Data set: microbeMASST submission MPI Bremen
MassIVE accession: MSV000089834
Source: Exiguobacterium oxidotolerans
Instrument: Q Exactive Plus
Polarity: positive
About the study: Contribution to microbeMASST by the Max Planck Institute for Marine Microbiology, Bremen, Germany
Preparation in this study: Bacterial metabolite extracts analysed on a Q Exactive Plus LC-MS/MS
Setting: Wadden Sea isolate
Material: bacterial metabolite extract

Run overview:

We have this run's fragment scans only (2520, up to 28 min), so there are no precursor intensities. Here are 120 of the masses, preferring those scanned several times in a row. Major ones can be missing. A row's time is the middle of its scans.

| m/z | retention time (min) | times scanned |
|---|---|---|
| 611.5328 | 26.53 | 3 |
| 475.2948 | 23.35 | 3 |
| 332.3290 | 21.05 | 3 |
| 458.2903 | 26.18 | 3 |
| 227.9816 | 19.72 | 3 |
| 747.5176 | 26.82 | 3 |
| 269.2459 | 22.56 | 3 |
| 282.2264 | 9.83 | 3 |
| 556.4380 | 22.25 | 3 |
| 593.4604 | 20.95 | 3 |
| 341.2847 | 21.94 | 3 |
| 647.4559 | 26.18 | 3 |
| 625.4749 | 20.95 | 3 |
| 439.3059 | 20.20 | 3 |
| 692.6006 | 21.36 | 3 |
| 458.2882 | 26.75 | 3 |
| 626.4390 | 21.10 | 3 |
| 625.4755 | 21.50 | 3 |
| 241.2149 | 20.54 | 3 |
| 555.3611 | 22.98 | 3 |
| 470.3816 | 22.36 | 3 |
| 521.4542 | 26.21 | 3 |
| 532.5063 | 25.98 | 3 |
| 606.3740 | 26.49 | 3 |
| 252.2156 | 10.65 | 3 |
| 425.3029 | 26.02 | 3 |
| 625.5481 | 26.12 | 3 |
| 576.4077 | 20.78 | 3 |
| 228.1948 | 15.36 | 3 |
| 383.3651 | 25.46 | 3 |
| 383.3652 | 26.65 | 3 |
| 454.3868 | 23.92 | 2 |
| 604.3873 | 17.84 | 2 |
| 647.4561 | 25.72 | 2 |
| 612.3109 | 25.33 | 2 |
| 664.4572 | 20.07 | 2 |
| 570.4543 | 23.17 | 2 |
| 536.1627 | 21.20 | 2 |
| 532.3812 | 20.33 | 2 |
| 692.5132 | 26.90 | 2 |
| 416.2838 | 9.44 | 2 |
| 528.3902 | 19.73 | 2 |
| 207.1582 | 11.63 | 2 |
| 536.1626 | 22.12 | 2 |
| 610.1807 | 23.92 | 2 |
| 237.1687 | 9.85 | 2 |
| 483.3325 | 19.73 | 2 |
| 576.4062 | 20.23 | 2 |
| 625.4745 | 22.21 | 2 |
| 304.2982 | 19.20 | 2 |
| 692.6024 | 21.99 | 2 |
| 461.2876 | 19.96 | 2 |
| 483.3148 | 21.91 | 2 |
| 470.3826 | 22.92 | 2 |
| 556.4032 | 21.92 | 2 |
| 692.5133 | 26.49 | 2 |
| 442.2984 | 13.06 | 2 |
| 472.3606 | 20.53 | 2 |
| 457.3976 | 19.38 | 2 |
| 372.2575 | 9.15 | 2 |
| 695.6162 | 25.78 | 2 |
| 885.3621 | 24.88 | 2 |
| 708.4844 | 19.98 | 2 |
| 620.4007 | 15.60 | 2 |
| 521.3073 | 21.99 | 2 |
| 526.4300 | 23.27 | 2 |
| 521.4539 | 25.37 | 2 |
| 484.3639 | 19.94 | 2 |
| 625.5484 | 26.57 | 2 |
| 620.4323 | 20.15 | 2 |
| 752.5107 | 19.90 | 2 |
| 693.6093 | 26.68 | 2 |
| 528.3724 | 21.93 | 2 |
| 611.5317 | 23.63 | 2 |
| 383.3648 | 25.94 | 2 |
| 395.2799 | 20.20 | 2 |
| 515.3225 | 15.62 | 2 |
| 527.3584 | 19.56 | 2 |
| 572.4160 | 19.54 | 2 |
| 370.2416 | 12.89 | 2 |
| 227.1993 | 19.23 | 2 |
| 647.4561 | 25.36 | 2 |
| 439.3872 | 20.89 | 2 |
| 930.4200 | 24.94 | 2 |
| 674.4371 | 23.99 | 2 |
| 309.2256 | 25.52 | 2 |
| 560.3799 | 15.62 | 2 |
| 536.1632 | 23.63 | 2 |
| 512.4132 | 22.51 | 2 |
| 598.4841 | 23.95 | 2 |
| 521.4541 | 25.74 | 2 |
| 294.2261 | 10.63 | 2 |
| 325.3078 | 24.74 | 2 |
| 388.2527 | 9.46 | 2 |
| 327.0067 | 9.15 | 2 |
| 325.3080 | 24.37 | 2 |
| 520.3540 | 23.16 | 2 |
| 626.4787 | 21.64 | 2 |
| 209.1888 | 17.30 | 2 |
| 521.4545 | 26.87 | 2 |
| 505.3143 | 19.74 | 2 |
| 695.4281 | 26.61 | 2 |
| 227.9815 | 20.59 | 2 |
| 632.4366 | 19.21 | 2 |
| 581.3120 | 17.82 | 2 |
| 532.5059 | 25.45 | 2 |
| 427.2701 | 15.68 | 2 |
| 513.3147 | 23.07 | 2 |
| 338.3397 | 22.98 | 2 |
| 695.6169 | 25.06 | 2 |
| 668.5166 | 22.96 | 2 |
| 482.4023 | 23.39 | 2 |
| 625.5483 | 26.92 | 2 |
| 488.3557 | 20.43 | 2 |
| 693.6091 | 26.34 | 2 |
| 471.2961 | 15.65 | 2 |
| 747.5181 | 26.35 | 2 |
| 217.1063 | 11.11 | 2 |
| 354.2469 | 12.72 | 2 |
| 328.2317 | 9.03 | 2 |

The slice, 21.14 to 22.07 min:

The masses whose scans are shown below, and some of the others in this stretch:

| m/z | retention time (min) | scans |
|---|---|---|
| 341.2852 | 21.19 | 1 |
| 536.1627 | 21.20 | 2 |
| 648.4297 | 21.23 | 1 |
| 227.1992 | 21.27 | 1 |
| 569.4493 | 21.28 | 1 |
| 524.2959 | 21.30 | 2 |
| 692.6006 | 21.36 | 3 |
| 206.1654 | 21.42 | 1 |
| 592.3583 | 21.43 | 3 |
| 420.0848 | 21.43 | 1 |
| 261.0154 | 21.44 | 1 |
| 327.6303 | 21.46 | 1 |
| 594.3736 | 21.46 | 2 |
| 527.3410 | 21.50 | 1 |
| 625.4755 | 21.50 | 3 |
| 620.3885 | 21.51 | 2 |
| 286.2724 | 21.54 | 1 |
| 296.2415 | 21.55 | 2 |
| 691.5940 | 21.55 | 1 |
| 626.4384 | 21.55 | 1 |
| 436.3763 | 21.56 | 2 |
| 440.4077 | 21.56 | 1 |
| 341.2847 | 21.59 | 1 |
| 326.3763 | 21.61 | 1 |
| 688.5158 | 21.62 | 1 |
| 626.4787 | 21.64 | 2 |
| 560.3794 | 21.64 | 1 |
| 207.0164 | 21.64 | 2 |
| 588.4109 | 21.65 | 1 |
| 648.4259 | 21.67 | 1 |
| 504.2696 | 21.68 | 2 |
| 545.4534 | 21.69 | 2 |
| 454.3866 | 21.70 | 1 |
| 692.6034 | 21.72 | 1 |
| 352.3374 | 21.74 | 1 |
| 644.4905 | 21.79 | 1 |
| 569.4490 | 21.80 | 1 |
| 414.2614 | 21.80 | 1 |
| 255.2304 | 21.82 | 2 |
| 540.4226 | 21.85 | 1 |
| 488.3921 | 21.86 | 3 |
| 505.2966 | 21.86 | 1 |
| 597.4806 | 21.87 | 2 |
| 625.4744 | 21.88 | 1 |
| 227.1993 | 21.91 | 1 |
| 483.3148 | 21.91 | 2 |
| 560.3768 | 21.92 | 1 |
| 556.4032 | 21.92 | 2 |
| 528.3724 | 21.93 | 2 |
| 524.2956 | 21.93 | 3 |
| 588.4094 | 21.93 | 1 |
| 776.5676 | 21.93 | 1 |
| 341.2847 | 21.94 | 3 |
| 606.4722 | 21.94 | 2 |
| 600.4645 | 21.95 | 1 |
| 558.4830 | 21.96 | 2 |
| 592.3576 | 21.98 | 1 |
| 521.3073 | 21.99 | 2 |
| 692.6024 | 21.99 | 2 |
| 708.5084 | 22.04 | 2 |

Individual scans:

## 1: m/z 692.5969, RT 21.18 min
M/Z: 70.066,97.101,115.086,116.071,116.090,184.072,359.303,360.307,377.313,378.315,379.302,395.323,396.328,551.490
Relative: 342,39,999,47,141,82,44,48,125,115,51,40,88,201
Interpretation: Tentatively CCCCCC=CCC=CCCCCCCCCCC(=O)OC(CCCCCCCC)CCCCCCCC(=O)NC(CCCN)C(=O)O or a related isomer (C42H78N2O5, [M+H]+). The selected precursor is its M+1 isotope peak. Estimated probability 0.52.

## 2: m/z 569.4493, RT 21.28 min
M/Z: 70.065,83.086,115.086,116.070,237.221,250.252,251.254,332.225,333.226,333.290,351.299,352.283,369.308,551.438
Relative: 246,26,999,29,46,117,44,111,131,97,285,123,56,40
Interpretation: C32H61N2O6+ fits the precursor's mass; [M+H]+ of C32H60N2O6. Structure not assigned.
Annotated peaks:
- 352.283 C21H38NO3+
- 351.299 C21H39N2O2+
- 333.290 C21H37N2O+
- 333.226 C17H33O6+
- 250.252 C17H32N+
- 237.221 C16H29O+
- 115.086 C5H11N2O+
- 70.065 C4H8N+

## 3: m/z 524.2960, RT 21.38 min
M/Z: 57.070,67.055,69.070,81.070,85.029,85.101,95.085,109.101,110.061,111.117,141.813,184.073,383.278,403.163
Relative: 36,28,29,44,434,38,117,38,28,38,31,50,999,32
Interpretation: The ion is C24H47NO9P+. Estimated probability 0.98. Likely class: Glycerophospholipids.
Annotated peaks:
- 383.278 C22H39O5+
- 184.073 C5H15NO4P+
- 95.085 C7H11+
- 85.029 C4H5O2+
- 81.070 C6H9+

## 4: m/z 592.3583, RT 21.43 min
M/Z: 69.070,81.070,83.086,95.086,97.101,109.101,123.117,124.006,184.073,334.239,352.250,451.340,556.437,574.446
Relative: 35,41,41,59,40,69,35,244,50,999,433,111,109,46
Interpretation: The ion is C29H55NO9P+. A better scan would help confirm this.

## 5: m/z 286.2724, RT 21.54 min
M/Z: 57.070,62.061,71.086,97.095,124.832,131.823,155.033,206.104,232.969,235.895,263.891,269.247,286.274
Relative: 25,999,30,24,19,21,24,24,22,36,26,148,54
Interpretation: Level 3: NAE 15:0 | C17H35NO2 | [M+H]+.
Annotated peaks:
- 286.274 C17H36NO2+ precursor
- 269.247 C17H33O2+ (NH3 lost)
- 62.061 C2H8NO+

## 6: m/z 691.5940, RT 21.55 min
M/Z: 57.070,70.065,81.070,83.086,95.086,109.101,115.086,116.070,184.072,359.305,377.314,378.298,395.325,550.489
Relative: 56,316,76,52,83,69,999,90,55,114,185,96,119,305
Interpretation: Tentatively CCCCCC=CCC=CCCCCCCCCCC(=O)OC(CCCCCCCC)CCCCCCCC(=O)NC(CCCN)C(=O)O or a related isomer (C42H78N2O5, [M+H]+). Estimated probability 0.53.
Annotated peaks:
- 395.325 C23H43N2O3+
- 378.298 C23H40NO3+
- 377.314 C23H41N2O2+
- 359.305 C23H39N2O+
- 116.070 C5H10NO2+
- 115.086 C5H11N2O+
- 109.101 C8H13+
- 95.086 C7H11+
- 83.086 C6H11+
- 81.070 C6H9+
- 70.065 C4H8N+
- 57.070 C4H9+

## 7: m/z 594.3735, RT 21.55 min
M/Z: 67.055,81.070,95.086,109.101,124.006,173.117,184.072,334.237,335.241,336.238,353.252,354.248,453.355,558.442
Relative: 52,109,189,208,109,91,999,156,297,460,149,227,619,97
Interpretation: Tentative composition C29H57NO9P+. Estimated probability 0.78. Likely class: Glycerophospholipids.
Annotated peaks:
- 336.238 C16H34NO6+
- 335.241 C17H35O6+
- 184.072 C5H15NO4P+
- 173.117 C9H17O3+
- 109.101 C8H13+
- 95.086 C7H11+
- 81.070 C6H9+
- 67.055 C5H7+

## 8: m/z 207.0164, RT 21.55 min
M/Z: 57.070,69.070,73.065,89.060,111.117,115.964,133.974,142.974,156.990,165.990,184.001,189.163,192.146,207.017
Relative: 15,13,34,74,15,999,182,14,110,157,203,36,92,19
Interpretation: Likely inorganic or metal-containing ion. Estimated probability 0.80.

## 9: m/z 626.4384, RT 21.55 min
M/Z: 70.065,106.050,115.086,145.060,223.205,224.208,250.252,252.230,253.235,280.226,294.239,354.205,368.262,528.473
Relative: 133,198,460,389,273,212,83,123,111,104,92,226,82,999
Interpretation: Likely formula C33H65NO6S ([M+Na]+, ion C33H65NNaO6S+). Estimated probability 0.82. Likely class: Fatty Acyls. A better scan would help confirm this.
Structure candidates for C33H65NO6S [M+Na]+, most likely first:
- CC(C)CCCCCCCCCC=CC(O)C(CS(=O)(=O)O)NC(=O)C(O)CCCCCCCCCCCC(C)C (in silico), p=0.14
- CCCCCCCCCCCCC=CC(O)C(CS(=O)(=O)O)NC(=O)C(O)CCCCCCCCCCCCCC, p=0.03
- none of these, p=0.83
Annotated peaks:
- 528.473 C33H63NNaO2+ (H2O4S lost)
- 368.262 C21H38NO2S+
- 294.239 C16H33NNaO2+
- 280.226 C17H30NO2+
- 250.252 C17H32N+
- 223.205 C15H27O+
- 106.050 C3H8NO3+
- 70.065 C4H8N+

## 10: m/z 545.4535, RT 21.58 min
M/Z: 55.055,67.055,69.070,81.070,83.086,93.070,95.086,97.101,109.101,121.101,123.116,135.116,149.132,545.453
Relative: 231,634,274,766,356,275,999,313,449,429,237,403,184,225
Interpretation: Tentative composition C35H61O4+. Estimated probability 0.70.
Annotated peaks:
- 545.453 C35H61O4+ precursor
- 149.132 C11H17+
- 135.116 C10H15+
- 123.116 C9H15+
- 121.101 C9H13+
- 109.101 C8H13+
- 97.101 C7H13+
- 95.086 C7H11+
- 93.070 C7H9+
- 83.086 C6H11+
- 81.070 C6H9+
- 69.070 C5H9+
- 67.055 C5H7+
- 55.055 C4H7+

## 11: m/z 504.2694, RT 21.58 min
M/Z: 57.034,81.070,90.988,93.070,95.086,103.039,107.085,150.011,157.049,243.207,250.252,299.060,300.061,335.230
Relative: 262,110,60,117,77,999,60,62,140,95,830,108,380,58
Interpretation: Tentative composition C24H43NO8P+. Estimated probability 0.58.
Structure candidates for C24H42NO8P [M+H]+, most likely first:
- CCCCCC=CCC=CCC=CCCCCC(=O)OC(COC=O)COP(=O)(O)OCCN (in silico), p=0.06
- CCCCCC=CCC=CCC=CCCCCC(=O)OCC(COP(=O)(O)OCCN)OC=O (in silico), p=0.05
- none of these, p=0.89
Annotated peaks:
- 250.252 C17H32N+
- 157.049 C7H9O4+
- 107.085 C8H11+
- 103.039 C4H7O3+
- 95.086 C7H11+
- 93.070 C7H9+
- 81.070 C6H9+
- 57.034 C3H5O+

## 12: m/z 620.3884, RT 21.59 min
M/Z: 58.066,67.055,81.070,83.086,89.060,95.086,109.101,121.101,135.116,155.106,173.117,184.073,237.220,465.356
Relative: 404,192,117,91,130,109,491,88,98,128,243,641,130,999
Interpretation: Likely formula C31H58NO9P ([M+H]+, ion C31H59NO9P+). Estimated probability 0.96. Likely class: Glycerophospholipids.
Structure candidates for C31H58NO9P [M+H]+, most likely first:
- CCCCCCC=CCCCCCCCC(=O)OCC(COP(=O)(O)OCCNC)OC(=O)CCCCCCCC=O (in silico), p=0.18
- none of these, p=0.82
Annotated peaks:
- 465.356 C28H49O5+
- 237.220 C16H29O+
- 184.073 C5H15NO4P+
- 173.117 C9H17O3+
- 155.106 C9H15O2+
- 135.116 C10H15+
- 121.101 C9H13+
- 109.101 C8H13+
- 95.086 C7H11+
- 83.086 C6H11+
- 81.070 C6H9+
- 67.055 C5H7+
- 58.066 C3H8N+

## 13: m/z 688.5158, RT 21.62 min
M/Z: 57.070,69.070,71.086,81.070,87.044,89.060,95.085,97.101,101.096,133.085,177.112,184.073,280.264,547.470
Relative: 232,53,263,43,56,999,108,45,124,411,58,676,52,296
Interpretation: Fragments with one fitting formula: 133.085 C6H13O3+, 101.096 C6H13O+, 95.085 C7H11+, 89.060 C4H9O2+, 87.044 C4H7O2+, 71.086 C5H11+, 69.070 C5H9+, 57.070 C4H9+. Possible markers: 133.085 (polyethylene glycol unit), 89.060 (polyethylene glycol unit).

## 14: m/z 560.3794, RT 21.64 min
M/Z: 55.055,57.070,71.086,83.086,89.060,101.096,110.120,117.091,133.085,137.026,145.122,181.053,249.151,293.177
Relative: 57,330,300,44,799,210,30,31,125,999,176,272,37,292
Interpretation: Likely formula C26H54O9S ([M+NH4]+, ion C26H58NO9S+). Estimated probability 0.78.
Annotated peaks:
- 293.177 C14H29O4S+
- 181.053 C6H13O4S+
- 145.122 C8H17O2+
- 137.026 C4H9O3S+
- 133.085 C6H13O3+
- 101.096 C6H13O+
- 89.060 C4H9O2+
- 83.086 C6H11+
- 71.086 C5H11+
- 57.070 C4H9+
- 55.055 C4H7+

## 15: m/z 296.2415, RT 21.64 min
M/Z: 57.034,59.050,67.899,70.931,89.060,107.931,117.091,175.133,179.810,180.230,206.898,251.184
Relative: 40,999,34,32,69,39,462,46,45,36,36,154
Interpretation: Likely formula C14H30O5 ([M+NH4]+, ion C14H34NO5+). Estimated probability 0.71.
Structure candidates for C14H30O5 [M+NH4]+, most likely first:
- CCOCC(C)OCC(C)OCC(C)OCC(C)O, p=0.27
- 2-[2-[2-(2-ethoxypropoxy)propoxy]propoxy]propan-1-ol, CCOC(C)COC(C)COC(C)COC(C)CO, p=0.08
- CCOCCCOCCCOCCCOCCCO (in silico), p=0.03
- none of these, p=0.62
Annotated peaks:
- 251.184 C12H27O5+ (C2H7N lost)
- 117.091 C6H13O2+
- 89.060 C4H9O2+
- 59.050 C3H7O+
- 57.034 C3H5O+

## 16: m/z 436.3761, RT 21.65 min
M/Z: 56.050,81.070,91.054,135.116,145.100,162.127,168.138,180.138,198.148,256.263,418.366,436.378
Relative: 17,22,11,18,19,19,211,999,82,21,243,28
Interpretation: Probably Cer 27:3;O2, C27H49NO3, as [M+H]+. Estimated probability 0.80.
Annotated peaks:
- 436.378 C27H50NO3+ precursor
- 418.366 C27H48NO2+ (H2O lost)
- 198.148 C11H20NO2+
- 180.138 C11H18NO+
- 168.138 C10H18NO+

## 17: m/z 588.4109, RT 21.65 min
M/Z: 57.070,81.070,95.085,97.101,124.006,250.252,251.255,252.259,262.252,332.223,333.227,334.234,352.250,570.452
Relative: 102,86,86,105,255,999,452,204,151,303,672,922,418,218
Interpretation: Fragments with one fitting formula: 97.101 C7H13+, 95.085 C7H11+, 81.070 C6H9+, 57.070 C4H9+.

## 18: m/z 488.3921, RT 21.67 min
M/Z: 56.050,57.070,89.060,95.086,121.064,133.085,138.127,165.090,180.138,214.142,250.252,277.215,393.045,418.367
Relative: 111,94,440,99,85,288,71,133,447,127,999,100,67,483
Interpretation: Tentative composition C27H54NO6+. The call may need more than this one scan. Estimated probability 0.61.
Annotated peaks:
- 250.252 C17H32N+
- 180.138 C11H18NO+
- 165.090 C10H13O2+
- 121.064 C8H9O+
- 95.086 C7H11+
- 57.070 C4H9+

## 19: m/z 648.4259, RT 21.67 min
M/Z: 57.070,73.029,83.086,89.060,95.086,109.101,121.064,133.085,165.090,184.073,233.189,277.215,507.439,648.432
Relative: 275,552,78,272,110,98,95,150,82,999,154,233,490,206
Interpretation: Fragments with one fitting formula: 121.064 C8H9O+, 109.101 C8H13+, 95.086 C7H11+, 89.060 C4H9O2+, 83.086 C6H11+, 73.029 C3H5O2+. Possible markers: 89.060 (polyethylene glycol unit).

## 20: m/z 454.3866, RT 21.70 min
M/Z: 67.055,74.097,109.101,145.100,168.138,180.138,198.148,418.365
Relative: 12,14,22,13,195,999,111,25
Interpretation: Tentative composition C27H52NO4+. Estimated probability 0.89.
Annotated peaks:
- 198.148 C11H20NO2+
- 180.138 C11H18NO+
- 168.138 C10H18NO+

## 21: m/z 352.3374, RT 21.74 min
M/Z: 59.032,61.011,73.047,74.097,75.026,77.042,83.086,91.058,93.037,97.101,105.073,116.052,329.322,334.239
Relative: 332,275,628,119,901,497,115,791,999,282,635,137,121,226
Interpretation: Fragments with one fitting formula: 97.101 C7H13+, 83.086 C6H11+, 74.097 C4H12N+.

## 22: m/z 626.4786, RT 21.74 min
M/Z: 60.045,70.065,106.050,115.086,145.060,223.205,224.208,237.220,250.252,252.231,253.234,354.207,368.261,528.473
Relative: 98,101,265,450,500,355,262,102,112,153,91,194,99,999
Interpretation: Likely formula C35H64N2O7 ([M+H]+, ion C35H65N2O7+). Estimated probability 0.91. Likely class: Carboxylic acids and derivatives. The selected precursor is its M+1 isotope peak.

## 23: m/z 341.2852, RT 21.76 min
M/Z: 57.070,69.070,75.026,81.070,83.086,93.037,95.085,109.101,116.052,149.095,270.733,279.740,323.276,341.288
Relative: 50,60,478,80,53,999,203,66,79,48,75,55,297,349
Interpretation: Precursor loses H2O to 323.276. Candidate ion formulas, none certain: C21H41OS+ 0.73. If C21H41OS+: peaks explained: 323.276 C21H39S+, 109.101 C8H13+, 95.085 C7H11+, 93.037 C3H9OS+, 83.086 C6H11+, 81.070 C6H9+, 75.026 C3H7S+, 69.070 C5H9+, 57.070 C4H9+.

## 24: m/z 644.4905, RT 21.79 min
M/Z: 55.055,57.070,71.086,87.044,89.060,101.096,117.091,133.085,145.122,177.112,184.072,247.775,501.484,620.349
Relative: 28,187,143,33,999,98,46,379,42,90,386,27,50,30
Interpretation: Fragments with one fitting formula: 133.085 C6H13O3+, 101.096 C6H13O+, 89.060 C4H9O2+, 71.086 C5H11+, 57.070 C4H9+. Possible markers: 133.085 (polyethylene glycol unit), 89.060 (polyethylene glycol unit).

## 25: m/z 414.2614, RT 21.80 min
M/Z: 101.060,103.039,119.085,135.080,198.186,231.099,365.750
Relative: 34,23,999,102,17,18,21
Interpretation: Tentative composition C25H36NO4+. Estimated probability 0.74.
Annotated peaks:
- 135.080 C9H11O+
- 119.085 C9H11+

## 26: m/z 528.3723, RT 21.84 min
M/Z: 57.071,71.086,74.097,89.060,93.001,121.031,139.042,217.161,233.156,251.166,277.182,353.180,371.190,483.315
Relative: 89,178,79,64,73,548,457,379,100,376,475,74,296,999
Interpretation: Tentative composition C26H58NO5S2+. Estimated probability 0.61.
Structure candidates for C26H54O5S2 [M+NH4]+, most likely first:
- CCCCCCCCCCS(=O)CCOCCOCCS(=O)(=O)CCCCCCCCCC (in silico), p=0.19
- none of these, p=0.81
Annotated peaks:
- 483.315 C24H51O5S2+ (C2H7N lost)
- 371.190 C16H35O5S2+
- 277.182 C14H29O3S+
- 251.166 C12H27O3S+
- 233.156 C12H25O2S+
- 217.161 C12H25OS+
- 139.042 C4H11O3S+
- 121.031 C4H9O2S+
- 93.001 C2H5O2S+
- 71.086 C5H11+
- 57.071 C4H9+

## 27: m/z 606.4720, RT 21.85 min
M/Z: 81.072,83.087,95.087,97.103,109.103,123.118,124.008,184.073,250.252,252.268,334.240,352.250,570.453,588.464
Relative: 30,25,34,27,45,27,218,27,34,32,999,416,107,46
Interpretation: Likely formula C33H67NO6S ([M+H]+, ion C33H68NO6S+). Estimated probability 0.86. Likely class: Fatty Acyls.
Structure candidates for C33H67NO6S [M+H]+, most likely first:
- CC(C)CCCCCCCCCCCC(O)C(=O)NC(CS(=O)(=O)O)C(O)CCCCCCCCCCCC(C)C (in silico), p=0.07
- CCCCCCCCCCCCCCC(O)C(=O)NC(CS(=O)(=O)O)C(O)CCCCCCCCCCCCCC, p=0.04
- none of these, p=0.89
Annotated peaks:
- 588.464 C33H66NO5S+ (H2O lost)
- 570.453 C33H64NO4S+ (2 H2O lost)
- 352.250 C17H38NO4S+
- 334.240 C17H36NO3S+

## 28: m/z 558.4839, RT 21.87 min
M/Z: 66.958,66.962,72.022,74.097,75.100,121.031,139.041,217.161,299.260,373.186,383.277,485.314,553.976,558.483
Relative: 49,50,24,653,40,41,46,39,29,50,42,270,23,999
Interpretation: A weak lead: Cer 34:2;O2, C34H65NO3, [M+Na]+. Another ion of the same compound would help confirm this. Estimated probability 0.51.
Annotated peaks:
- 558.483 C34H65NNaO3+ precursor
- 74.097 C4H12N+

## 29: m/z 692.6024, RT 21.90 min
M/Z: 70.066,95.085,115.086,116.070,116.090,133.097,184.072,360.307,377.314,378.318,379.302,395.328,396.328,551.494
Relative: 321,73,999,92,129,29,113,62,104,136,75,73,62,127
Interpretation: Fragments with one fitting formula: 116.070 C5H10NO2+, 115.086 C5H11N2O+, 95.085 C7H11+, 70.066 C4H8N+. Possible markers: 70.066 (proline immonium).

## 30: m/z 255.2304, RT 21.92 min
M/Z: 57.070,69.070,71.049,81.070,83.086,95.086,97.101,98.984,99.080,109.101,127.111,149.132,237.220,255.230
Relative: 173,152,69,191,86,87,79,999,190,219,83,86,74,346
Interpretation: The ion is C16H31O2+.

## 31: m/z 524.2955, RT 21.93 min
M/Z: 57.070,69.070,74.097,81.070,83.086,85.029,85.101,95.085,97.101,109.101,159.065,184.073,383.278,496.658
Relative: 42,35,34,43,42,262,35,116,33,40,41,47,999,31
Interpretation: The ion is C24H47NO9P+. Estimated probability 0.98. Likely class: Glycerophospholipids.
Annotated peaks:
- 383.278 C22H39O5+
- 184.073 C5H15NO4P+
- 159.065 C7H11O4+
- 95.085 C7H11+
- 85.029 C4H5O2+
- 83.086 C6H11+
- 81.070 C6H9+
- 57.070 C4H9+

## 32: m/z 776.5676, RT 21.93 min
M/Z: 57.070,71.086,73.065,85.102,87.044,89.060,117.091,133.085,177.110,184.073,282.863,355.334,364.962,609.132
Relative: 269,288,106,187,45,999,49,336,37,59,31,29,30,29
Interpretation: Likely formula C38H78O14 ([M+NH4]+, ion C38H82NO14+). Estimated probability 0.92. Likely class: Organooxygen compounds.
Structure candidates for C38H78O14 [M+NH4]+, most likely first:
- CCCCCCCCCCCCOCCOCCOCCOCCOCCOCCOCCOCCOCCOCCOCCOCCOCCO, p=0.47
- none of these, p=0.53
Annotated peaks:
- 133.085 C6H13O3+
- 117.091 C6H13O2+
- 89.060 C4H9O2+
- 87.044 C4H7O2+
- 85.102 C6H13+
- 73.065 C4H9O+
- 71.086 C5H11+
- 57.070 C4H9+

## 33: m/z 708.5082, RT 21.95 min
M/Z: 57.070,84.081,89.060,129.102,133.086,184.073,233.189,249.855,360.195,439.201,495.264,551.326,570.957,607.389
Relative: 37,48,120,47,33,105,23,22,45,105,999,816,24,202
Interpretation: Fragments with one fitting formula: 89.060 C4H9O2+. Candidate ion formulas, none certain: C44H71NO4P+ 0.12.

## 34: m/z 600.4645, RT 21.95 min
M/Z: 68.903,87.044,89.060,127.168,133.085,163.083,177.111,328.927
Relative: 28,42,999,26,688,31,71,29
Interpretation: [M+NH4]+ of C30H62O10; probably Polidocanol, CCCCCCCCCCCCOCCOCCOCCOCCOCCOCCOCCOCCOCCO or a near isomer. Estimated probability 0.88. Likely class: Organooxygen compounds.
Annotated peaks:
- 177.111 C8H17O4+
- 133.085 C6H13O3+
- 89.060 C4H9O2+
- 87.044 C4H7O2+

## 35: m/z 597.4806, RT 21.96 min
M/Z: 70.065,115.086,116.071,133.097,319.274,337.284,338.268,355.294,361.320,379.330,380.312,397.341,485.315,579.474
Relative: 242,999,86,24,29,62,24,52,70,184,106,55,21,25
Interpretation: Tentative composition C34H65N2O6+. Estimated probability 0.64.
Annotated peaks:
- 397.341 C23H45N2O3+
- 379.330 C23H43N2O2+
- 361.320 C23H41N2O+
- 355.294 C20H39N2O3+
- 337.284 C20H37N2O2+
- 116.071 C5H10NO2+
- 115.086 C5H11N2O+
- 70.065 C4H8N+

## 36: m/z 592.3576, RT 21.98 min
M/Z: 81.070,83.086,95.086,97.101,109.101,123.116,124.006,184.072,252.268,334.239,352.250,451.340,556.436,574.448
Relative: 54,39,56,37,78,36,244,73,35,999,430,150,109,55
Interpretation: The ion is C29H55NO9P+. A better scan would help confirm this.

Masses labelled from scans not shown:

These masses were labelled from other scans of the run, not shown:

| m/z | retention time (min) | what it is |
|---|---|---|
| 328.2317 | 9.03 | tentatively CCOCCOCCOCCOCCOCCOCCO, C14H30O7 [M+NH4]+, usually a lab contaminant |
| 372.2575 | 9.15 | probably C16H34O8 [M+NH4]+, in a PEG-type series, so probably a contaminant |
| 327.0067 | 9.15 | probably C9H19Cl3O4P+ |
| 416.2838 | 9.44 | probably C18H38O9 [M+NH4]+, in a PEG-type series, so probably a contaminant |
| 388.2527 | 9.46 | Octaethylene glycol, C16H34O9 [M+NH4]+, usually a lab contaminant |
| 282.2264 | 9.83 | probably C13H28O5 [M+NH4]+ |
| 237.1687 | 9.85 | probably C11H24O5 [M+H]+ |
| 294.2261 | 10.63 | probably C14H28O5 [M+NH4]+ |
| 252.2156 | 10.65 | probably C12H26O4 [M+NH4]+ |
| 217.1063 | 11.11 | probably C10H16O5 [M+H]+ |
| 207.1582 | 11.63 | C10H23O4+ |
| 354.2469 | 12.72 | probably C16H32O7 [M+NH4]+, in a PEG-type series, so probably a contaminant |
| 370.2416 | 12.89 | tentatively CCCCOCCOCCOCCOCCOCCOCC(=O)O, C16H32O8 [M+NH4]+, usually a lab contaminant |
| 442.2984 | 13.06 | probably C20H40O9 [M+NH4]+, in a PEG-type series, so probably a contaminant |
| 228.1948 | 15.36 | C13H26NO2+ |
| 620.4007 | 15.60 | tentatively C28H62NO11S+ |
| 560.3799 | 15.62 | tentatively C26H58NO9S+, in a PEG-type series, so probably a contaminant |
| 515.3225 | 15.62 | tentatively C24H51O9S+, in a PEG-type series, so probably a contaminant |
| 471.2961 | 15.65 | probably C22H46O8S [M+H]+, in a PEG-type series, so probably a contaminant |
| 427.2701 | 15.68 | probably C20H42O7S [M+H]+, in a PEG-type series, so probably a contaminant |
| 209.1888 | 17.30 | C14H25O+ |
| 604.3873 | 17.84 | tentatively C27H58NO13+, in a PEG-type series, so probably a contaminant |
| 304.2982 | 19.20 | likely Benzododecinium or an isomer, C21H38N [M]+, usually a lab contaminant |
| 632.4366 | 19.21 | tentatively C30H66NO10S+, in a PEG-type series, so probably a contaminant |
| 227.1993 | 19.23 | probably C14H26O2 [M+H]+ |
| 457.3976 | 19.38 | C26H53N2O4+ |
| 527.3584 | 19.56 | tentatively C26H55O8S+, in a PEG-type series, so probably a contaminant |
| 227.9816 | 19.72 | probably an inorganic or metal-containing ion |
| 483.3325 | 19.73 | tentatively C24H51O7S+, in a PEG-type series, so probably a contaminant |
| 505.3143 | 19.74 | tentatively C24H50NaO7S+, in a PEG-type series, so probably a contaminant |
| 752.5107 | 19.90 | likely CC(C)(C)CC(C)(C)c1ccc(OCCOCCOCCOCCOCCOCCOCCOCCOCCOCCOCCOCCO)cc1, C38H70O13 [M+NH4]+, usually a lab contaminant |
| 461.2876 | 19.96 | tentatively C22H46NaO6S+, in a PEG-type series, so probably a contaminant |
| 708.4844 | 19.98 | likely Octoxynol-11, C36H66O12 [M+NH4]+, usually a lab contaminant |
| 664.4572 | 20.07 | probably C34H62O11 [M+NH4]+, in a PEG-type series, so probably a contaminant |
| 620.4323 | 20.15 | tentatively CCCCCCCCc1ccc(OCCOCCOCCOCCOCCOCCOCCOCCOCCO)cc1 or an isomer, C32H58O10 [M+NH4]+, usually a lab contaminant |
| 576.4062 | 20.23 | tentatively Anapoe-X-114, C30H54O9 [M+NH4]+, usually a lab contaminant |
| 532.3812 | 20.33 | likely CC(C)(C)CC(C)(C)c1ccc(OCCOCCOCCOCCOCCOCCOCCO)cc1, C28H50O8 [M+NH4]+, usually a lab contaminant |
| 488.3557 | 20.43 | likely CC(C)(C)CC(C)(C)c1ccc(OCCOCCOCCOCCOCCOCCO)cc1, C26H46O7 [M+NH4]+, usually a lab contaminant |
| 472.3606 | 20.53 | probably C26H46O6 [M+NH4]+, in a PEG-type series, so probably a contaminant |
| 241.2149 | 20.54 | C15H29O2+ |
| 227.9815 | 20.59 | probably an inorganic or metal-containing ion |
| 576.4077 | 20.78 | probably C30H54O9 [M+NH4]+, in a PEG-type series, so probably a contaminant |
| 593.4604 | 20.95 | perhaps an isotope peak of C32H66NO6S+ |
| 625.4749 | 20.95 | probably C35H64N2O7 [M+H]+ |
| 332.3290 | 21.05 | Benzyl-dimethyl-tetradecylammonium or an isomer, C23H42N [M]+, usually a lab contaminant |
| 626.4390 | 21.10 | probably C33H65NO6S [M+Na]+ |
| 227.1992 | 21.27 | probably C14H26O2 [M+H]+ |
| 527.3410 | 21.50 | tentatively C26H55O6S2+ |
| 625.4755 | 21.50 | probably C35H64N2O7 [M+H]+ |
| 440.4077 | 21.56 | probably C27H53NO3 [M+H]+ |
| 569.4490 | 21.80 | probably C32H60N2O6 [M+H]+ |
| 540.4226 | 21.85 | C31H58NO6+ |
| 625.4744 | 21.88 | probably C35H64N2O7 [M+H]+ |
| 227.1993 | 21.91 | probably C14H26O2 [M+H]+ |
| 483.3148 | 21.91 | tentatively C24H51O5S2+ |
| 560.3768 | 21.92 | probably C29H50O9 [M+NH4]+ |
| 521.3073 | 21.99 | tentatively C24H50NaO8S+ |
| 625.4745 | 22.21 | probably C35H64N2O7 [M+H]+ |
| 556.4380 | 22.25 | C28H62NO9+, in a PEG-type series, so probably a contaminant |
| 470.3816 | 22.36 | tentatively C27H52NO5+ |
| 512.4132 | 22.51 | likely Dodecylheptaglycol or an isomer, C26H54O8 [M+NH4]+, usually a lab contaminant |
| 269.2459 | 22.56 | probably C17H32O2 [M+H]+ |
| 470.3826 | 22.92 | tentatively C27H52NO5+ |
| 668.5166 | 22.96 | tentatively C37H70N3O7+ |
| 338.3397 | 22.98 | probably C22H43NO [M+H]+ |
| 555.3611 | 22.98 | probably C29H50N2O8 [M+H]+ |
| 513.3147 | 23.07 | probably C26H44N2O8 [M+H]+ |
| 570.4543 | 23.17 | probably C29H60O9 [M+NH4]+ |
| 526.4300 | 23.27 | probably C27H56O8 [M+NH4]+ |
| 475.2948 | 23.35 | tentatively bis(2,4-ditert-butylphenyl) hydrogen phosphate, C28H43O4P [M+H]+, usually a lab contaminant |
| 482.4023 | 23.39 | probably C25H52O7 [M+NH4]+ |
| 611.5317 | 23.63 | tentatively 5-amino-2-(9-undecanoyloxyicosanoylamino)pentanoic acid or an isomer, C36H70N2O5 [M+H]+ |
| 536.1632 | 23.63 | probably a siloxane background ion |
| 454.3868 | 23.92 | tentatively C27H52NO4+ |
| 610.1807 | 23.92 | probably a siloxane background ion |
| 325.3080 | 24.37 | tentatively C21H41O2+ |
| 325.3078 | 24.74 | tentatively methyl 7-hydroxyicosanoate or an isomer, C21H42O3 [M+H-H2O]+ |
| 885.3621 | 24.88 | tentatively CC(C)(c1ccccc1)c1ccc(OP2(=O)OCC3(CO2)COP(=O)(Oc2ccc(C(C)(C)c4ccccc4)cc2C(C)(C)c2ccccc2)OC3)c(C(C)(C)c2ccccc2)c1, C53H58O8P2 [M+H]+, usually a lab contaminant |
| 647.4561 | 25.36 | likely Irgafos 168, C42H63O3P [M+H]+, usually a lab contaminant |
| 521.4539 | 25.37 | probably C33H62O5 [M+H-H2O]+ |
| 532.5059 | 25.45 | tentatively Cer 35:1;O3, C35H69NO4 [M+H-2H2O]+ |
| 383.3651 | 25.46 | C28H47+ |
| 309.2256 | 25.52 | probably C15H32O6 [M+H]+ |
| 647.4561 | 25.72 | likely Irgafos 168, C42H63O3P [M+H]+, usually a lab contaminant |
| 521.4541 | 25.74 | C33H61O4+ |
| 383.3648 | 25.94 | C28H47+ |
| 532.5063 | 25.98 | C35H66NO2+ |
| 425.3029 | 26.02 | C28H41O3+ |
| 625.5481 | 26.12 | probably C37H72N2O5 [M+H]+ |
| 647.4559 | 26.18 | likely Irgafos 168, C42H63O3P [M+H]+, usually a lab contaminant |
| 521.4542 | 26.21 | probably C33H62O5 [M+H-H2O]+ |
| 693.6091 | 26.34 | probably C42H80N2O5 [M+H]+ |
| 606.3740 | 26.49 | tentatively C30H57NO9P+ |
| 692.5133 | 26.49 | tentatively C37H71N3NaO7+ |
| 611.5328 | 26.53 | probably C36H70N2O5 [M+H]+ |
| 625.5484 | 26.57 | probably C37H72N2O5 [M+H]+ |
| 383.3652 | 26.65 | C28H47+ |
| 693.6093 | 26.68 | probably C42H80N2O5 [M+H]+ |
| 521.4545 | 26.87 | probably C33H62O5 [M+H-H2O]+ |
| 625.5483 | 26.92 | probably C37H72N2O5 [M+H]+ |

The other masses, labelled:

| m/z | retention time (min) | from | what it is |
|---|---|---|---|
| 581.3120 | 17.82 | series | probably an ethoxylated polymer, in a series with steps of C2H4O |
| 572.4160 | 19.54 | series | probably an ethoxylated polymer, in a series with steps of C2H4O |
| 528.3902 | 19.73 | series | probably an ethoxylated polymer, in a series with steps of C2H4O |
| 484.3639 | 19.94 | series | probably an ethoxylated polymer, in a series with steps of C2H4O |
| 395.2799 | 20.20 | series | probably an ethoxylated polymer, in a series with steps of C2H4O |
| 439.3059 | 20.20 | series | probably an ethoxylated polymer, in a series with steps of C2H4O |
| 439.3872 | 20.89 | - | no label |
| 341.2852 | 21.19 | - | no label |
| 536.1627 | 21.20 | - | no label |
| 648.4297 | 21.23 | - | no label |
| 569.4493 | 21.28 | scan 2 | probably C32H60N2O6 [M+H]+ |
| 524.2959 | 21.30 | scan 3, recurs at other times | C24H47NO9P+ (perhaps background, or a peak's tail) |
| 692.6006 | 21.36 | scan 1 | perhaps an isotope peak of C42H79N2O5+ |
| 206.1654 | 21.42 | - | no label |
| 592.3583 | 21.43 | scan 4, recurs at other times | probably C29H55NO9P+ (perhaps background, or a peak's tail) |
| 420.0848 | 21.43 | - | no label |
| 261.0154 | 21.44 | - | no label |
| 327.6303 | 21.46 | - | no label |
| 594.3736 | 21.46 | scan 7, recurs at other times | tentatively C29H57NO9P+ (perhaps background, or a peak's tail) |
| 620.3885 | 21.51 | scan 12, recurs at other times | probably C31H58NO9P [M+H]+ (perhaps background, or a peak's tail) |
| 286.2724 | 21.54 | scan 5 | NAE 15:0, C17H35NO2 [M+H]+ |
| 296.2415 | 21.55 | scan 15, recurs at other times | probably C14H30O5 [M+NH4]+ (perhaps background, or a peak's tail) |
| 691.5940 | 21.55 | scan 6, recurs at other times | tentatively CCCCCC=CCC=CCCCCCCCCCC(=O)OC(CCCCCCCC)CCCCCCCC(=O)NC(CCCN)C(=O)O or an isomer, C42H78N2O5 [M+H]+ (perhaps background, or a peak's tail) |
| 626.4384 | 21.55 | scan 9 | probably C33H65NO6S [M+Na]+ |
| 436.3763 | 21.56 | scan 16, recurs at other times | likely Cer 27:3;O2, C27H49NO3 [M+H]+ (perhaps background, or a peak's tail) |
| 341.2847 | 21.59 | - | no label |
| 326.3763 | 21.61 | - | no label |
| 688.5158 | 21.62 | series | probably an ethoxylated polymer, in a series with steps of C2H4O |
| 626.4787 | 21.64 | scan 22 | perhaps an isotope peak of C35H65N2O7+ |
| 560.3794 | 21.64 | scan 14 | probably C26H54O9S [M+NH4]+ |
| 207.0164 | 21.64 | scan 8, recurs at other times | probably an inorganic or metal-containing ion (perhaps background, or a peak's tail) |
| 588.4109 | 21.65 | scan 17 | no label |
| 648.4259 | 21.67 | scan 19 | no label |
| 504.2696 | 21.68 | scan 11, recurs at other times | tentatively C24H43NO8P+ (perhaps background, or a peak's tail) |
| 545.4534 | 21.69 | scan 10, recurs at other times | tentatively C35H61O4+ (perhaps background, or a peak's tail) |
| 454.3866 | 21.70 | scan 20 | tentatively C27H52NO4+ |
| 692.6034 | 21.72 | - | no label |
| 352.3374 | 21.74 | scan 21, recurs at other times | no label (perhaps background, or a peak's tail) |
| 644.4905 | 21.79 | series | probably an ethoxylated polymer, in a series with steps of C2H4O |
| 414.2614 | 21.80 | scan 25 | tentatively C25H36NO4+ |
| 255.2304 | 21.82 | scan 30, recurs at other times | probably C16H31O2+ (perhaps background, or a peak's tail) |
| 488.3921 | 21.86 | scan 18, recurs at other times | tentatively C27H54NO6+ (perhaps background, or a peak's tail) |
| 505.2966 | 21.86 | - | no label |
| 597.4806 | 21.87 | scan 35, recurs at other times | tentatively C34H65N2O6+ (perhaps background, or a peak's tail) |
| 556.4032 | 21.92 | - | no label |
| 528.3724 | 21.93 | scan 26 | tentatively C26H58NO5S2+ |
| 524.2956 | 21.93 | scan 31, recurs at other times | C24H47NO9P+ (perhaps background, or a peak's tail) |
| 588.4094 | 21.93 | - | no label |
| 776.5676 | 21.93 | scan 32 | probably C38H78O14 [M+NH4]+ |
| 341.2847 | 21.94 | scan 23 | no label |
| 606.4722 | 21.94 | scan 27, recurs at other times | probably C33H67NO6S [M+H]+ (perhaps background, or a peak's tail) |
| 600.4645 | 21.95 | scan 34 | likely Polidocanol or an isomer, C30H62O10 [M+NH4]+, usually a lab contaminant |
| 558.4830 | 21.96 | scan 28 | tentatively Cer 34:2;O2, C34H65NO3 [M+Na]+ |
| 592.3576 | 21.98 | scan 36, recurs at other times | probably C29H55NO9P+ (perhaps background, or a peak's tail) |
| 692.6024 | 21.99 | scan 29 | no label |
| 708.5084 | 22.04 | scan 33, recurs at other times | no label (perhaps background, or a peak's tail) |
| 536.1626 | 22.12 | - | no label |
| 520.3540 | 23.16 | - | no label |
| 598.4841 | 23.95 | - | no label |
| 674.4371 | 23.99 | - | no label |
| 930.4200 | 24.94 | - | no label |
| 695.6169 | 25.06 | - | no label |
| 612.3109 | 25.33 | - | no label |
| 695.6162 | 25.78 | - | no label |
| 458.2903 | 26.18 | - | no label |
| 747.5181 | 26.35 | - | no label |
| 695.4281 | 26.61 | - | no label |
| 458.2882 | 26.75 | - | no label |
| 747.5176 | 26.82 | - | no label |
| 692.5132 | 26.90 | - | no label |